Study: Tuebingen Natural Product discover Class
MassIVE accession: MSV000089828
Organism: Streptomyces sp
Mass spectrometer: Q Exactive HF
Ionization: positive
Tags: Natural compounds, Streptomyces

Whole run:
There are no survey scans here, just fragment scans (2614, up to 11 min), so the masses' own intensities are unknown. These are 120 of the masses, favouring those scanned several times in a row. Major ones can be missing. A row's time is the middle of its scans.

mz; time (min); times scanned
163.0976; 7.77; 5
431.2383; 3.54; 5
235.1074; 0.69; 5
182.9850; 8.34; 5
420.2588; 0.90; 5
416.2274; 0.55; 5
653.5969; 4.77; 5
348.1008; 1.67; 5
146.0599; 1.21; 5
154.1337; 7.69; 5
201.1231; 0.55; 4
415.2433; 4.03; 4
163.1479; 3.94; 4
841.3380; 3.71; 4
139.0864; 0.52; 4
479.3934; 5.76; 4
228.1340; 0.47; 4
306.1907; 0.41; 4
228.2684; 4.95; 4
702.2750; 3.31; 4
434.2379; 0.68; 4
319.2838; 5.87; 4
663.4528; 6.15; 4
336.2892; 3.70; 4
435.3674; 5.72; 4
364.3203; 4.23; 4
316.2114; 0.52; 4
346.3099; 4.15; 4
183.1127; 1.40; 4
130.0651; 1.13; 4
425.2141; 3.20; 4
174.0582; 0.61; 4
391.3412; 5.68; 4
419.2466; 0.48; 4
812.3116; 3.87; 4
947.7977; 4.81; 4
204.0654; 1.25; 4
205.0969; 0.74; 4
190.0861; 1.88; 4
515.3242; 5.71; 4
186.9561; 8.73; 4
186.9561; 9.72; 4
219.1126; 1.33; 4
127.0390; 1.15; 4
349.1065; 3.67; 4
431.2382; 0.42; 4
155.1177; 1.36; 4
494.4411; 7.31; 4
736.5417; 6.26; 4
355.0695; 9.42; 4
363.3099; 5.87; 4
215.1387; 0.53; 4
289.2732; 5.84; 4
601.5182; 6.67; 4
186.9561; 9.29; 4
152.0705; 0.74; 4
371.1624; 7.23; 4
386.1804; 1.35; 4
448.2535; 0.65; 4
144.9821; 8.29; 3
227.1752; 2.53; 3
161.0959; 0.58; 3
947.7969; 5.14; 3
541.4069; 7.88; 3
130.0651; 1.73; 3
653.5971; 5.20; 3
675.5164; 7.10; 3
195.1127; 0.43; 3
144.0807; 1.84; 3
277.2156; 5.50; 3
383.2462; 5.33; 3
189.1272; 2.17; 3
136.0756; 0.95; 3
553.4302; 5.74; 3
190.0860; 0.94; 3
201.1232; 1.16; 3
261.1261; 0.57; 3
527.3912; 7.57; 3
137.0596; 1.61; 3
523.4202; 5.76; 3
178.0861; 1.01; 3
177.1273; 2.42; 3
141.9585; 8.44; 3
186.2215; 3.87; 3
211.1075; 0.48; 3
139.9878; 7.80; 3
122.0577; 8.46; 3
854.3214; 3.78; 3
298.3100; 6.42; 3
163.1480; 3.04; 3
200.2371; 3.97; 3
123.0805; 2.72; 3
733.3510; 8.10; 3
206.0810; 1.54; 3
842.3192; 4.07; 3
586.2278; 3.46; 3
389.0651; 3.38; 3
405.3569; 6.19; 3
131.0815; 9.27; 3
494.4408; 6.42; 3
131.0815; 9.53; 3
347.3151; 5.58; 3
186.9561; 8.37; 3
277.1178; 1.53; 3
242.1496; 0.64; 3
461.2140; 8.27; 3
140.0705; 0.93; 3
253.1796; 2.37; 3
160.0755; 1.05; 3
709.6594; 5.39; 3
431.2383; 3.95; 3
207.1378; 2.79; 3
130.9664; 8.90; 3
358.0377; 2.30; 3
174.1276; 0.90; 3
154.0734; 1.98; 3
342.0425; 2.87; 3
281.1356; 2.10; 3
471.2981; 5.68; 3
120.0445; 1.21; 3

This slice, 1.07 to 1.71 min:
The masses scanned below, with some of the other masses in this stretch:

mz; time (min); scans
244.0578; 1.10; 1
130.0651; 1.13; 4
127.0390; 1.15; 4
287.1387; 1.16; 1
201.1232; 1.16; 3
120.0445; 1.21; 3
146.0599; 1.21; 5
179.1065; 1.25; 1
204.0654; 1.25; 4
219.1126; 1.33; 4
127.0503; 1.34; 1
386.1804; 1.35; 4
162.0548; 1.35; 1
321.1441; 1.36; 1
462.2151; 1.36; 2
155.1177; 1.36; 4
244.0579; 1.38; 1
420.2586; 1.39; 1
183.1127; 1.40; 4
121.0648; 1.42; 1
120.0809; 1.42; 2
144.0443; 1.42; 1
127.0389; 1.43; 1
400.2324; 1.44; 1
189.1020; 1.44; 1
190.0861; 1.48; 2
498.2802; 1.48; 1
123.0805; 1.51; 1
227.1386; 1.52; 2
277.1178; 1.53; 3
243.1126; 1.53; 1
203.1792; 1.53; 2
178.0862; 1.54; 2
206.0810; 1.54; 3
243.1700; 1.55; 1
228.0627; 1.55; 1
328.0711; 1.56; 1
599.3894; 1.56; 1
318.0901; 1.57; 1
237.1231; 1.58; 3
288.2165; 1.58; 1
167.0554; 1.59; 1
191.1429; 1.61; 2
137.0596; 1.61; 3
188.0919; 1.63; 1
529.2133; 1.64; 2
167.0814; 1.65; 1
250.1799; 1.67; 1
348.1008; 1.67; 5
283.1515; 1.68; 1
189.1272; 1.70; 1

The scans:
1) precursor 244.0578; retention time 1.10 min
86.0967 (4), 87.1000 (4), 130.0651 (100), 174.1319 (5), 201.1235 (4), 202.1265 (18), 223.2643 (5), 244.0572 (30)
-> Ion formula C11H11NNaO4+; adduct and structure open. Another ion of the same compound would help confirm this. Confidence 0.96.
Peak assignments: 244.0572 C11H11NNaO4+ (precursor); 130.0651 C9H8N+

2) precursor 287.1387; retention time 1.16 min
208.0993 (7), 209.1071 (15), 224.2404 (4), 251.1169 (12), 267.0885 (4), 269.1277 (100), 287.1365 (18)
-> Ion C16H19N2O3+, likely [M+H]+ of C16H18N2O3; structure open.

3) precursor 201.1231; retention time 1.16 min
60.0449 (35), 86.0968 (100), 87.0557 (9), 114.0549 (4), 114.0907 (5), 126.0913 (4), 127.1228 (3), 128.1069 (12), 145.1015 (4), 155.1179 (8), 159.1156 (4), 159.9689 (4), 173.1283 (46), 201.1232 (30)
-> Ion C9H17N2O3+, likely [M+H]+ of C9H16N2O3; structure open. Confidence 0.87. Likely class: Carboxylic acids and derivatives.
Peak assignments: 201.1232 C9H17N2O3+ (precursor); 173.1283 C8H17N2O2+; 155.1179 C8H15N2O+; 128.1069 C7H14NO+; 126.0913 C7H12NO+; 114.0907 C6H12NO+; 87.0557 C3H7N2O+; 86.0968 C5H12N+; 60.0449 C2H6NO+

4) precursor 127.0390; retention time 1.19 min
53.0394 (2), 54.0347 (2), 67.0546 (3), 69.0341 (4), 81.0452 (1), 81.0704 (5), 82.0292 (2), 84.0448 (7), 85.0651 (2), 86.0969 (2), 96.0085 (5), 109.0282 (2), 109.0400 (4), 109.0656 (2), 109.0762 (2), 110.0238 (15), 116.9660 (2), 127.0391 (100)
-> Mass differences fit H2O to 109.0282, C2H2O3 to 53.0394. Low-mass fragments fit 109.0282 C6H5O2+, 96.0085 C4H2NO2+, 82.0292 C4H4NO+, 81.0452 C4H5N2+, 67.0546 C5H7+.

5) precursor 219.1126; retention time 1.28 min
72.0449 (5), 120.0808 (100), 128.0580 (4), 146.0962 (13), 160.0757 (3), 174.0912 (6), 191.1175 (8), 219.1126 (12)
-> Ion formula C12H15N2O2+; adduct and structure open. Confidence 1.00. Likely class: Carboxylic acids and derivatives.
Candidates for C12H14N2O2 [M+H]+, with the chance of each: Cyclo(L-Phe-Ala), CC1NC(=O)C(Cc2ccccc2)NC1=O: 46%; not listed: 54%
Peak assignments: 219.1126 C12H15N2O2+ (precursor); 191.1175 C11H15N2O+; 174.0912 C11H12NO+; 146.0962 C10H12N+; 120.0808 C8H10N+; 72.0449 C3H6NO+

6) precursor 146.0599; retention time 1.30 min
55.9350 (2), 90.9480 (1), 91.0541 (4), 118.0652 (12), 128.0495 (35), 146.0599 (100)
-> Ion formula C9H8NO+; adduct and structure open. Confidence 1.00.
Peak assignments: 146.0599 C9H8NO+ (precursor); 128.0495 C9H6N+; 118.0652 C8H8N+; 91.0541 C7H7+

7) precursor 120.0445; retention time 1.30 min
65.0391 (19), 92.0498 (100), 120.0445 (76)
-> Ion formula C7H6NO+; adduct and structure open. Possibly formed in the source. Confidence 1.00.
Peak assignments: 120.0445 C7H6NO+ (precursor); 92.0498 C6H6N+; 65.0391 C5H5+

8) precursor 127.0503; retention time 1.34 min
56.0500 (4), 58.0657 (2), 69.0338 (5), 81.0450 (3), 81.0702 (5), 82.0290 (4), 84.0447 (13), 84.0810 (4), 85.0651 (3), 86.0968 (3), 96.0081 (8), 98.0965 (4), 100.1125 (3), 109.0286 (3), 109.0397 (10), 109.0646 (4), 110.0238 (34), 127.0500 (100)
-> [M+H]+ of C5H6N2O2, probably Thymine, Cc1cnc(O)nc1O. Confidence 0.85. Likely class: Diazines.
Candidates for C5H6N2O2 [M+H]+, with the chance of each: Thymine, Cc1cnc(O)nc1O: 85%; not listed: 15%
Peak assignments: 127.0500 C5H7N2O2+ (precursor); 110.0238 C5H4NO2+; 109.0397 C5H5N2O+; 96.0081 C4H2NO2+; 84.0447 C4H6NO+; 82.0290 C4H4NO+; 81.0450 C4H5N2+; 69.0338 C4H5O+; 56.0500 C3H6N+

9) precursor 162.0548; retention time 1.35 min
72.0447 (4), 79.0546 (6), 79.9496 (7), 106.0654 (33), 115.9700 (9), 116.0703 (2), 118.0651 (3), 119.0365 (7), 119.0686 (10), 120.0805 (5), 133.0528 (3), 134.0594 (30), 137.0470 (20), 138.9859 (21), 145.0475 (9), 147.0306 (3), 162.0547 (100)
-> Ion formula C9H8NO2+; adduct and structure open. Confidence 1.00.
Peak assignments: 162.0547 C9H8NO2+ (precursor); 137.0470 C7H7NO2+•; 134.0594 C8H8NO+; 119.0365 C7H5NO+•; 118.0651 C8H8N+; 106.0654 C7H8N+; 79.0546 C6H7+

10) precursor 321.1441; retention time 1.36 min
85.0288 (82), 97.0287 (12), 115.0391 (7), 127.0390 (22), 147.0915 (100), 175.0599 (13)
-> Ion C16H21N2O5+, likely [M+H]+ of C16H20N2O5; structure open. Confidence 0.77. Likely class: Nucleoside and nucleotide analogues.
Candidates for C16H20N2O5 [M+H]+, with the chance of each: CC(=O)OC1C(O)C(CO)OC1n1cnc2cc(C)c(C)cc21 (in silico): 13%; not listed: 87%
Peak assignments: 175.0599 C7H11O5+; 147.0915 C9H11N2+; 127.0390 C6H7O3+; 115.0391 C5H7O3+; 97.0287 C5H5O2+; 85.0288 C4H5O2+

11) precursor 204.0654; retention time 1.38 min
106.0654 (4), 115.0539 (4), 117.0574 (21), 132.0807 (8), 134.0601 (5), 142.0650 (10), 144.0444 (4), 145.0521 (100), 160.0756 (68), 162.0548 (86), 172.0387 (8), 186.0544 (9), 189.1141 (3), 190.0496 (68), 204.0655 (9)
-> Ion C11H10NO3+, likely [M+H]+ of C11H9NO3; structure open. Confidence 0.96.
Peak assignments: 204.0655 C11H10NO3+ (precursor); 190.0496 C10H8NO3+; 186.0544 C11H8NO2+; 172.0387 C10H6NO2+; 162.0548 C9H8NO2+; 160.0756 C10H10NO+; 145.0521 C9H7NO+•; 142.0650 C10H8N+; 134.0601 C8H8NO+; 132.0807 C9H10N+; 117.0574 C8H7N+•; 115.0539 C9H7+; 106.0654 C7H8N+

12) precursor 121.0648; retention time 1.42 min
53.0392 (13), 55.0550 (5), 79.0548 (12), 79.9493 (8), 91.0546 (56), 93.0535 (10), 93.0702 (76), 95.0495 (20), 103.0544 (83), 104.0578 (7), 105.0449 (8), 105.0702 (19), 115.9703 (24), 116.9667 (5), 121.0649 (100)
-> Ion formula C8H9O+; adduct and structure open. Confidence 1.00.
Peak assignments: 121.0649 C8H9O+ (precursor); 103.0544 C8H7+; 95.0495 C6H7O+; 93.0702 C7H9+; 91.0546 C7H7+; 79.0548 C6H7+; 55.0550 C4H7+; 53.0392 C4H5+

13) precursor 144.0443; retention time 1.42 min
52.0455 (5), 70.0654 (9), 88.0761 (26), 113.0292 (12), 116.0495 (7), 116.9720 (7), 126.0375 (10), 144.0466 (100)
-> Mass differences fit CO to 116.0495. Low-mass fragments fit 116.0495 C8H6N+, 70.0654 C4H8N+. Possible markers: 70.0654 (proline immonium).

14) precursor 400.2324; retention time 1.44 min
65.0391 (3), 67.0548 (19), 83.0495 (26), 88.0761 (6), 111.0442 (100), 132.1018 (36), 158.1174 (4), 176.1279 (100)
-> Tentative composition C20H34NO7+. Confidence 0.86.
Peak assignments: 176.1279 C8H18NO3+; 158.1174 C8H16NO2+; 132.1018 C6H14NO2+; 111.0442 C6H7O2+; 88.0761 C4H10NO+; 83.0495 C5H7O+; 67.0548 C5H7+

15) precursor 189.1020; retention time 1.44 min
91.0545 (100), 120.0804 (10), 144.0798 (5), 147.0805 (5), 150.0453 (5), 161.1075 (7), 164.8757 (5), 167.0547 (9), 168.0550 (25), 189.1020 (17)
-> Ion C11H13N2O+, likely [M+H]+ of C11H12N2O; structure open. Confidence 0.95.
Peak assignments: 189.1020 C11H13N2O+ (precursor); 161.1075 C10H13N2+; 147.0805 C10H11O+; 120.0804 C8H10N+; 91.0545 C7H7+

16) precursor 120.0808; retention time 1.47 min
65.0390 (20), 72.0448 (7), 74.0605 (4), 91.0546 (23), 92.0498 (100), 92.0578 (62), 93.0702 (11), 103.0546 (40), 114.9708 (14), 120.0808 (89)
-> Ion formula C8H10N+; adduct and structure open. Confidence 1.00.
Peak assignments: 120.0808 C8H10N+ (precursor); 103.0546 C8H7+; 93.0702 C7H9+; 92.0498 C6H6N+; 91.0546 C7H7+; 65.0390 C5H5+

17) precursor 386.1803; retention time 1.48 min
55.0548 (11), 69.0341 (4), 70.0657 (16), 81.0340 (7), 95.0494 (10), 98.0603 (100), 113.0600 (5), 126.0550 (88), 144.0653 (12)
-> Ion formula C18H28NO8+; adduct and structure open. Confidence 0.99.
Peak assignments: 144.0653 C6H10NO3+; 126.0550 C6H8NO2+; 113.0600 C6H9O2+; 98.0603 C5H8NO+; 95.0494 C6H7O+; 81.0340 C5H5O+; 70.0657 C4H8N+; 69.0341 C4H5O+; 55.0548 C4H7+

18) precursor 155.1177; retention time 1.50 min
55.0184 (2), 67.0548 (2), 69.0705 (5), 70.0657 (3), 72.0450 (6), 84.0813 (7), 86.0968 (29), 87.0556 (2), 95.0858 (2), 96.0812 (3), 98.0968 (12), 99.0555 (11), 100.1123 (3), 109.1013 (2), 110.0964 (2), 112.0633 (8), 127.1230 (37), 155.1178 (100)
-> Ion C8H15N2O+, likely [M+H]+ of C8H14N2O; structure open. Confidence 0.74.
Peak assignments: 155.1178 C8H15N2O+ (precursor); 127.1230 C7H15N2+; 110.0964 C7H12N+; 100.1123 C6H14N+; 99.0555 C4H7N2O+; 98.0968 C6H12N+; 96.0812 C6H10N+; 95.0858 C7H11+; 87.0556 C3H7N2O+; 86.0968 C5H12N+; 84.0813 C5H10N+; 72.0450 C3H6NO+; 70.0657 C4H8N+; 69.0705 C5H9+; 67.0548 C5H7+; 55.0184 C3H3O+

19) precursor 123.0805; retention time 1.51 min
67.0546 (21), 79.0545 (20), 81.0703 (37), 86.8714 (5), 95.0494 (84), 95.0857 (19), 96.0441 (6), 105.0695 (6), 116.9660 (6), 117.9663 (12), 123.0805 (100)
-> Ion formula C8H11O+; adduct and structure open. Confidence 1.00.
Peak assignments: 123.0805 C8H11O+ (precursor); 105.0695 C8H9+; 95.0857 C7H11+; 95.0494 C6H7O+; 81.0703 C6H9+; 79.0545 C6H7+; 67.0546 C5H7+

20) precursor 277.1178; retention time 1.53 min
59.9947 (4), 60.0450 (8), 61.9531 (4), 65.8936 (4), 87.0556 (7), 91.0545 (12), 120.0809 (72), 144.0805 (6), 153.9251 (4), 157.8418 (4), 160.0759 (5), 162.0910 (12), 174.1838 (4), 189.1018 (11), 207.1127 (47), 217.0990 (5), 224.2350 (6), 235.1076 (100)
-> Ion C14H17N2O4+, likely [M+H]+ of C14H16N2O4; structure open. Confidence 0.94.
Peak assignments: 235.1076 C12H15N2O3+; 207.1127 C11H15N2O2+; 189.1018 C11H13N2O+; 162.0910 C10H12NO+; 160.0759 C10H10NO+; 144.0805 C10H10N+; 120.0809 C8H10N+; 91.0545 C7H7+; 87.0556 C3H7N2O+; 60.0450 C2H6NO+

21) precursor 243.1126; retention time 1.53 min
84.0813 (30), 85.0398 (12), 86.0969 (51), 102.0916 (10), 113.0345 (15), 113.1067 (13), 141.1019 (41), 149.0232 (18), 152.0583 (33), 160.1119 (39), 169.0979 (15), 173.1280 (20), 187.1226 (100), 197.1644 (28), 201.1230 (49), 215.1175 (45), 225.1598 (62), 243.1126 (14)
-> Ion formula C14H15N2O2+; adduct and structure open. A better scan would help confirm this.

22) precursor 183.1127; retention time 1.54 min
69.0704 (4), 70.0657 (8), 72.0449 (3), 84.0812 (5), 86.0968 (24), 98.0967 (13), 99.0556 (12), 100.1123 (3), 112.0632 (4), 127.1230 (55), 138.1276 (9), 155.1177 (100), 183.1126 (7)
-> Ion formula C9H15N2O2+; adduct and structure open. Confidence 0.97. Likely class: Carboxylic acids and derivatives.
Candidates for C9H14N2O2 [M+H]+, with the chance of each: Cyclo(dehydroala-Leu), C=C1NC(=O)C(CC(C)C)NC1=O: 22%; Cyclo-(dehydroAla-Ile), C=C1NC(=O)C(C(C)CC)NC1=O: 4%; not listed: 74%
Peak assignments: 183.1126 C9H15N2O2+ (precursor); 155.1177 C8H15N2O+; 127.1230 C7H15N2+; 99.0556 C4H7N2O+; 98.0967 C6H12N+; 86.0968 C5H12N+; 84.0812 C5H10N+; 70.0657 C4H8N+; 69.0704 C5H9+

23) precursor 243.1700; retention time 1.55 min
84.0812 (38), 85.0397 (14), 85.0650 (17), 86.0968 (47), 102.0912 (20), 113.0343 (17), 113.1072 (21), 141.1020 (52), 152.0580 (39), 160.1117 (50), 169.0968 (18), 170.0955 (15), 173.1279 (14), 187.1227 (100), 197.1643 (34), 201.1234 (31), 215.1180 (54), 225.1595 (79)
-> Ion C12H23N2O3+, likely [M+H]+ of C12H22N2O3; structure open. Confidence 0.95.
Peak assignments: 225.1595 C12H21N2O2+; 201.1234 C9H17N2O3+; 197.1643 C11H21N2O+; 173.1279 C8H17N2O2+; 169.0968 C8H13N2O2+; 160.1117 C11H14N+; 141.1020 C7H13N2O+; 113.1072 C6H13N2+; 113.0343 C4H5N2O2+; 102.0912 C5H12NO+; 86.0968 C5H12N+; 85.0650 C5H9O+; 85.0397 C3H5N2O+; 84.0812 C5H10N+

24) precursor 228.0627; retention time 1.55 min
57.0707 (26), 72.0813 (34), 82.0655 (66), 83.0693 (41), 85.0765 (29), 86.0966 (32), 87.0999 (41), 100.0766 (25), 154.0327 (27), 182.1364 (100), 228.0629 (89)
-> Ion formula C11H11NNaO3+; adduct and structure open. Another ion of the same compound would help confirm this.

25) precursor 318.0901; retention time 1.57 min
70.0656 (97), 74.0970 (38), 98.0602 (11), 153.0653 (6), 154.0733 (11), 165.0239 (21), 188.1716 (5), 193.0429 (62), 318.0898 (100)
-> Low-mass fragments fit 98.0602 C5H8NO+, 70.0656 C4H8N+. Possible markers: 70.0656 (proline immonium).

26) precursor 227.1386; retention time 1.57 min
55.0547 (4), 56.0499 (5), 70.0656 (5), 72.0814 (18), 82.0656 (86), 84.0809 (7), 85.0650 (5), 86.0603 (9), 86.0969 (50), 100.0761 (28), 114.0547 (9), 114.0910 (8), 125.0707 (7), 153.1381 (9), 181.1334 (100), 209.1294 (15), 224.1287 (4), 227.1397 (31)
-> Ion C11H19N2O3+, likely [M+H]+ of C11H18N2O3; structure open. Confidence 0.90. Likely class: Carboxylic acids and derivatives.
Candidates for C11H18N2O3 [M+H]+, with the chance of each: CC(C)C(NC(=O)C1CCC=CN1)C(=O)O (in silico): 9%; CC(C)C1NC(=O)C2CCCC(O)N2C1=O (in silico): 3%; not listed: 88%
Peak assignments: 227.1397 C11H19N2O3+ (precursor); 209.1294 C11H17N2O2+; 181.1334 C10H17N2O+; 153.1381 C9H17N2+; 125.0707 C6H9N2O+; 114.0910 C6H12NO+; 114.0547 C5H8NO2+; 100.0761 C5H10NO+; 86.0969 C5H12N+; 86.0603 C4H8NO+; 85.0650 C5H9O+; 84.0809 C5H10N+; 82.0656 C5H8N+; 72.0814 C4H10N+; 70.0656 C4H8N+; 56.0499 C3H6N+; 55.0547 C4H7+

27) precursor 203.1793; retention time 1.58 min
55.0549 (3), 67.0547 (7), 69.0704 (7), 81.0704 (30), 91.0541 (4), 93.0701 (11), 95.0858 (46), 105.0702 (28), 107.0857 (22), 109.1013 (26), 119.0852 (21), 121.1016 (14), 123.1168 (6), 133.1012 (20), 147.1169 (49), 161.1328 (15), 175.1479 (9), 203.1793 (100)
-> Ion formula C15H23+; adduct and structure open. Confidence 1.00.
Peak assignments: 203.1793 C15H23+ (precursor); 175.1479 C13H19+; 161.1328 C12H17+; 147.1169 C11H15+; 133.1012 C10H13+; 123.1168 C9H15+; 121.1016 C9H13+; 119.0852 C9H11+; 109.1013 C8H13+; 107.0857 C8H11+; 105.0702 C8H9+; 95.0858 C7H11+; 93.0701 C7H9+; 91.0541 C7H7+; 81.0704 C6H9+; 69.0704 C5H9+; 67.0547 C5H7+; 55.0549 C4H7+

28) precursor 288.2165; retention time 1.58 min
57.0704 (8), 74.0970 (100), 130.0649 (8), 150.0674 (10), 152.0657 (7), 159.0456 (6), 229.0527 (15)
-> Tentative composition C15H30NO4+. Confidence 0.65.
Peak assignments: 150.0674 C9H10O2+•; 130.0649 C9H8N+; 74.0970 C4H12N+; 57.0704 C4H9+

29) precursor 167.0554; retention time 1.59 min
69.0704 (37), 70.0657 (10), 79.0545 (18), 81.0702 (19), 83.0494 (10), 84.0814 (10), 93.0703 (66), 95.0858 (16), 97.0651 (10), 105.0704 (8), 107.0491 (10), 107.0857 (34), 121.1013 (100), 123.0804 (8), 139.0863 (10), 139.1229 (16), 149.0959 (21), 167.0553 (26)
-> Low-mass fragments fit 97.0651 C6H9O+.

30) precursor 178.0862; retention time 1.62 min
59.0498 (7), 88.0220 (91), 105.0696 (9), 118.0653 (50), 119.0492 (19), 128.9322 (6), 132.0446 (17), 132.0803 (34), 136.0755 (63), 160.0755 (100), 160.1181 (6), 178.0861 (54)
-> Ion formula C10H12NO2+; adduct and structure open. Another ion of the same compound would help confirm this. Confidence 0.94.
Peak assignments: 178.0861 C10H12NO2+ (precursor); 160.0755 C10H10NO+; 136.0755 C8H10NO+; 132.0803 C9H10N+; 132.0446 C8H6NO+; 119.0492 C8H7O+; 118.0653 C8H8N+; 105.0696 C8H9+; 59.0498 C3H7O+

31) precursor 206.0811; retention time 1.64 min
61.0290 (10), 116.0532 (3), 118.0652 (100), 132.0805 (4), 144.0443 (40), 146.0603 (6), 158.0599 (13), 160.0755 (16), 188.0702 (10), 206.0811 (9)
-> Tentatively 1-(3-indolyl)-2R,3-dihydroxypropan-1-one, O=C(c1c[nH]c2ccccc12)C(O)CO (C11H11NO3, [M+H]+). Confidence 0.70. Likely class: Indoles and derivatives.
Candidates for C11H11NO3 [M+H]+, with the chance of each: 1-(3-indolyl)-2R,3-dihydroxypropan-1-one, O=C(c1c[nH]c2ccccc12)C(O)CO: 70%; not listed: 30%
Peak assignments: 206.0811 C11H12NO3+ (precursor); 188.0702 C11H10NO2+; 160.0755 C10H10NO+; 158.0599 C10H8NO+; 146.0603 C9H8NO+; 144.0443 C9H6NO+; 132.0805 C9H10N+; 118.0652 C8H8N+; 61.0290 C2H5O2+

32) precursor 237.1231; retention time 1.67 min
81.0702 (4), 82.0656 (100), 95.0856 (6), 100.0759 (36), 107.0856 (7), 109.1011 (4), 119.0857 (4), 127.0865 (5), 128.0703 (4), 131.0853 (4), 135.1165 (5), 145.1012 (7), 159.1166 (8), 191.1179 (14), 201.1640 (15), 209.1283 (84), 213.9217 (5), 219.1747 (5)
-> Ion formula C12H17N2O3+; adduct and structure open. Confidence 0.99.
Peak assignments: 209.1283 C11H17N2O2+; 191.1179 C11H15N2O+; 145.1012 C11H13+; 135.1165 C10H15+; 128.0703 C6H10NO2+; 127.0865 C6H11N2O+; 119.0857 C9H11+; 107.0856 C8H11+; 100.0759 C5H10NO+; 95.0856 C7H11+; 82.0656 C5H8N+

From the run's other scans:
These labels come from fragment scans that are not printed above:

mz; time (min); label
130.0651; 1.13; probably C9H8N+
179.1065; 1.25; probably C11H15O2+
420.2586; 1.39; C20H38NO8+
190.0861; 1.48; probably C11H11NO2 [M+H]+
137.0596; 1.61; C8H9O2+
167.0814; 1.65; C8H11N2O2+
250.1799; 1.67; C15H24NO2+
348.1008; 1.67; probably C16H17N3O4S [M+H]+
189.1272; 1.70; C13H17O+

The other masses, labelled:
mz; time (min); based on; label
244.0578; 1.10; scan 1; probably C11H11NNaO4+
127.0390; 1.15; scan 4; unknown
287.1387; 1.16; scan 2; probably C16H18N2O3 [M+H]+
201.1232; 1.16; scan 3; probably C9H16N2O3 [M+H]+
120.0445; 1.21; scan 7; C7H6NO+
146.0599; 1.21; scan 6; C9H8NO+
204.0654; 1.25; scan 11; probably C11H9NO3 [M+H]+
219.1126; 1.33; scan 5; C12H15N2O2+
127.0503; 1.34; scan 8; likely Thymine, C5H6N2O2 [M+H]+
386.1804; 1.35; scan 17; C18H28NO8+
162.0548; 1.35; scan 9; C9H8NO2+
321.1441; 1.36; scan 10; probably C16H20N2O5 [M+H]+
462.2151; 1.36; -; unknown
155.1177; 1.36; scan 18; probably C8H14N2O [M+H]+
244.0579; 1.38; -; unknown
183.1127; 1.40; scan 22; C9H15N2O2+
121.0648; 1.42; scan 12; C8H9O+
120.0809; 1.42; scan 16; C8H10N+
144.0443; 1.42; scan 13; unknown
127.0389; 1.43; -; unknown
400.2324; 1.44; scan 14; tentatively C20H34NO7+
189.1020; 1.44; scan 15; probably C11H12N2O [M+H]+
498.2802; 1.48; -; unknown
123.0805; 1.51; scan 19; C8H11O+
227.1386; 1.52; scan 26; probably C11H18N2O3 [M+H]+
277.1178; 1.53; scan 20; probably C14H16N2O4 [M+H]+
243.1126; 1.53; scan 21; probably C14H15N2O2+
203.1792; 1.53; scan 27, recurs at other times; C15H23+ (perhaps background, or a peak's tail)
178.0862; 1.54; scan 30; probably C10H12NO2+
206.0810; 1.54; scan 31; tentatively 1-(3-indolyl)-2R,3-dihydroxypropan-1-one, C11H11NO3 [M+H]+
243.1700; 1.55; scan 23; probably C12H22N2O3 [M+H]+
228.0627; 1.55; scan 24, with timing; probably [M+Na]+ of the molecule that gives 206.0810 (tentatively 1-(3-indolyl)-2R,3-dihydroxypropan-1-one)
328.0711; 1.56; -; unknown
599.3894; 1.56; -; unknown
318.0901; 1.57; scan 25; unknown
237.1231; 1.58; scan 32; C12H17N2O3+
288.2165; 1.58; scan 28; tentatively C15H30NO4+
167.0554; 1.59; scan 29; unknown
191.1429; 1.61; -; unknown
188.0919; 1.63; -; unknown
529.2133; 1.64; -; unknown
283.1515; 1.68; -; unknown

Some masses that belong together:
- At 1.54 min, 2 masses probably come from one molecule, tentatively 1-(3-indolyl)-2R,3-dihydroxypropan-1-one (C11H11NO3): 206.0810 [M+H]+ and 228.0627 [M+Na]+.